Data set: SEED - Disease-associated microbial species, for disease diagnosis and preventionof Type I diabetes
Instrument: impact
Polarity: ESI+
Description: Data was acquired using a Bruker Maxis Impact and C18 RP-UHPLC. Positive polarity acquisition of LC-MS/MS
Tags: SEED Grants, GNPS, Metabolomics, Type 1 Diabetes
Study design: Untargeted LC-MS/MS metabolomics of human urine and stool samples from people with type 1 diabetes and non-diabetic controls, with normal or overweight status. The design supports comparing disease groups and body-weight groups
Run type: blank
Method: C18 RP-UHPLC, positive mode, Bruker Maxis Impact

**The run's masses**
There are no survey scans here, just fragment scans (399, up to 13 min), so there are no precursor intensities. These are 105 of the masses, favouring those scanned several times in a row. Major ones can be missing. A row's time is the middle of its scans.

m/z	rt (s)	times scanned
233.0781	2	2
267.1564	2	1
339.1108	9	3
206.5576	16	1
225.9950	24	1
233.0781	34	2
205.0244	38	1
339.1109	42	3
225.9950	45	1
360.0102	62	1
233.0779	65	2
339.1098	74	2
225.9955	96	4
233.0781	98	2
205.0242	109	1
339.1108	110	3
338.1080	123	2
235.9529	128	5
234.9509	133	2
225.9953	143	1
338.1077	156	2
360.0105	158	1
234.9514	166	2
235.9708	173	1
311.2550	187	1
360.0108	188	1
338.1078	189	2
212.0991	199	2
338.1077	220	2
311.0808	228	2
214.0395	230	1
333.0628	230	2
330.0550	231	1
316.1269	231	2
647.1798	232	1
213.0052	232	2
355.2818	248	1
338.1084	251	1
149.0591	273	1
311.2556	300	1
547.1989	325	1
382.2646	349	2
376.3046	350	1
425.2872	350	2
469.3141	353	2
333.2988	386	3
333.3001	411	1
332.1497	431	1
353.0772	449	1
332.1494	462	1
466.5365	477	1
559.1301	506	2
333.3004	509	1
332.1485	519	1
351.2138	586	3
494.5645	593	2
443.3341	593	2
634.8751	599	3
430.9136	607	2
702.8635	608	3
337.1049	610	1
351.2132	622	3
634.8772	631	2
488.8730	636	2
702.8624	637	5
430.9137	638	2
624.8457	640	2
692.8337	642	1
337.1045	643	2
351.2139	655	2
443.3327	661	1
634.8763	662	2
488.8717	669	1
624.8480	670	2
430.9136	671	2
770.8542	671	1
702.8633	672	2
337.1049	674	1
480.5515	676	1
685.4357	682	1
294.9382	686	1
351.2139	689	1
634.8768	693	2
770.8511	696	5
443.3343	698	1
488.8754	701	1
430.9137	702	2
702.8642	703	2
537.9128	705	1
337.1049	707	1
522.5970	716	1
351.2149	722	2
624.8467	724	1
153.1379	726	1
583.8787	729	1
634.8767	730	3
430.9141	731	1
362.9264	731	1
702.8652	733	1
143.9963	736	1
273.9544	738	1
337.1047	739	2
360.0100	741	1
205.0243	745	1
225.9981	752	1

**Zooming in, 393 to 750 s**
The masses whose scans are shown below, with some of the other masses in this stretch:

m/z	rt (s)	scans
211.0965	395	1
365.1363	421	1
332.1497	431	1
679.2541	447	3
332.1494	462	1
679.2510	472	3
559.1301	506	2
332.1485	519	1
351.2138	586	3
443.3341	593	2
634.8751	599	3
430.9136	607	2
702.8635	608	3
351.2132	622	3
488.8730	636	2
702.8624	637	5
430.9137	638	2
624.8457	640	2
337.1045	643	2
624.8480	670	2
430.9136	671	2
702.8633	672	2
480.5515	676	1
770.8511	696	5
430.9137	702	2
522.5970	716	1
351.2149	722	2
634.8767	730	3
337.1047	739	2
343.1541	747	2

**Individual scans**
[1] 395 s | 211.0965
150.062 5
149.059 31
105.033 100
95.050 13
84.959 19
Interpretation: Likely formula C11H14O4 ([M+H]+, ion C11H15O4+). Likely class: Benzene and substituted derivatives.
Peaks: 95.050 = C6H7O+ | 105.033 = C7H5O+ | 149.059 = C9H9O2+ loss of C2H6O2
Possible structures for C11H14O4 [M+H]+ (probability): 47% 2-(2-Hydroxyethoxy)ethyl benzoate, O=C(OCCOCCO)c1ccccc1 | 4% 2-(methoxymethoxy)ethyl benzoate, COCOCCOC(=O)c1ccccc1 | 3% 2-(1-hydroxyethoxy)ethyl benzoate, CC(O)OCCOC(=O)c1ccccc1 | 46% other

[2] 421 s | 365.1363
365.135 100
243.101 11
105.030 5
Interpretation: Tentative composition C20H22NaO5+.
Peaks: 105.030 = C5H6NaO+ | 365.135 = C20H22NaO5+ (precursor)
Possible structures for C20H22O5 [M+Na]+ (probability): 14% Di(propylene glycol) dibenzoate, CC(COCC(C)OC(=O)c1ccccc1)OC(=O)c1ccccc1 | 9% 2-(2-benzoyloxypropoxy)propyl benzoate, CC(COC(=O)c1ccccc1)OCC(C)OC(=O)c1ccccc1 | 6% 3-(3-benzoyloxypropoxy)propyl benzoate, O=C(OCCCOCCCOC(=O)c1ccccc1)c1ccccc1 | 5% [2-(benzoyloxymethyl)-2-(hydroxymethyl)butyl] benzoate, CCC(CO)(COC(=O)c1ccccc1)COC(=O)c1ccccc1 | 66% other

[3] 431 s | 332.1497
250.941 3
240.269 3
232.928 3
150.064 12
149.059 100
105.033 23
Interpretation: [M+NH4]+ of C18H18O5; probably Diethylene glycol dibenzoate, O=C(OCCOCCOC(=O)c1ccccc1)c1ccccc1 or a near isomer. Likely class: Benzene and substituted derivatives.
Peaks: 105.033 = C7H5O+ | 149.059 = C9H9O2+
Possible structures for C18H18O5 [M+NH4]+ (probability): 49% Diethylene glycol dibenzoate, O=C(OCCOCCOC(=O)c1ccccc1)c1ccccc1 | 51% other

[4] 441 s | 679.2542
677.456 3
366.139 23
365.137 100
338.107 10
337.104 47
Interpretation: Formula candidates: C40H39O10+, score 0.10.

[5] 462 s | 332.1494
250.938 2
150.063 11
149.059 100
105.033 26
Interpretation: [M+NH4]+ of C18H18O5; probably Diethylene glycol dibenzoate, O=C(OCCOCCOC(=O)c1ccccc1)c1ccccc1 or a near isomer. Likely class: Benzene and substituted derivatives.
Peaks: 105.033 = C7H5O+ | 149.059 = C9H9O2+
Possible structures for C18H18O5 [M+NH4]+ (probability): 49% Diethylene glycol dibenzoate, O=C(OCCOCCOC(=O)c1ccccc1)c1ccccc1 | 51% other

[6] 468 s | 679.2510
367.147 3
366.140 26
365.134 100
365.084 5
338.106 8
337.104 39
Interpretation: Formula candidates: C40H39O10+, score 0.08.

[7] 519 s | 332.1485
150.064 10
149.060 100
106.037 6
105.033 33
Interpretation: [M+NH4]+ of C18H18O5; probably Diethylene glycol dibenzoate, O=C(OCCOCCOC(=O)c1ccccc1)c1ccccc1 or a near isomer. Likely class: Benzene and substituted derivatives.
Peaks: 105.033 = C7H5O+ | 149.060 = C9H9O2+
Possible structures for C18H18O5 [M+NH4]+ (probability): 49% Diethylene glycol dibenzoate, O=C(OCCOCCOC(=O)c1ccccc1)c1ccccc1 | 51% other

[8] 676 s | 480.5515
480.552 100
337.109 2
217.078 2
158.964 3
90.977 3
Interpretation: Ion formula C33H70N+; adduct and structure open. A better scan would help confirm this.

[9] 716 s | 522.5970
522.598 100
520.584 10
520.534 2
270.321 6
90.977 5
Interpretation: Ion formula C36H76N+; adduct and structure open.

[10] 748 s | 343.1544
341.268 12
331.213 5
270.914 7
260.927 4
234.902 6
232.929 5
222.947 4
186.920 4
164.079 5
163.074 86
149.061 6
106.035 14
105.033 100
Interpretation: Formula candidates: C20H23O5+, score 0.53. Assuming C20H23O5+: assigned ions: 163.074 C10H11O2+, 149.061 C9H9O2+, 105.033 C7H5O+.

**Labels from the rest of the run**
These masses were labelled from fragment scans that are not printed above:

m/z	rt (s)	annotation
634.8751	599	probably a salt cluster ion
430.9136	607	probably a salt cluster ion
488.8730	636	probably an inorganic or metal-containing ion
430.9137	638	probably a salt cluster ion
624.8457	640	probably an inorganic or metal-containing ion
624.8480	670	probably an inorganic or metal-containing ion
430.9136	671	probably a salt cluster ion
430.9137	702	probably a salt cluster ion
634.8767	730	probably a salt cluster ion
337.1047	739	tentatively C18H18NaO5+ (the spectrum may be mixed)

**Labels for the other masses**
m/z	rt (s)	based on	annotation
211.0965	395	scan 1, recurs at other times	probably C11H14O4 [M+H]+ (perhaps background, or a peak's tail)
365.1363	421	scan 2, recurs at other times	tentatively C20H22NaO5+ (perhaps background, or a peak's tail)
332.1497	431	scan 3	likely Diethylene glycol dibenzoate or an isomer, C18H18O5 [M+NH4]+, usually a lab contaminant
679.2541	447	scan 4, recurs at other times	not assigned (perhaps background, or a peak's tail)
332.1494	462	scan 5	likely Diethylene glycol dibenzoate or an isomer, C18H18O5 [M+NH4]+, usually a lab contaminant
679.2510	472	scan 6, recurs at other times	not assigned (perhaps background, or a peak's tail)
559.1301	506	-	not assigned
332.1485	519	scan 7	likely Diethylene glycol dibenzoate or an isomer, C18H18O5 [M+NH4]+, usually a lab contaminant
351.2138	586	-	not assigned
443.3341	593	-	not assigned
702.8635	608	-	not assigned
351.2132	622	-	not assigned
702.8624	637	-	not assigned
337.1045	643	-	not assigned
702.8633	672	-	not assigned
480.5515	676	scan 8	probably C33H70N+
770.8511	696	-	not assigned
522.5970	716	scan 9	probably C36H76N+
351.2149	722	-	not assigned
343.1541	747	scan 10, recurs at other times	not assigned (perhaps background, or a peak's tail)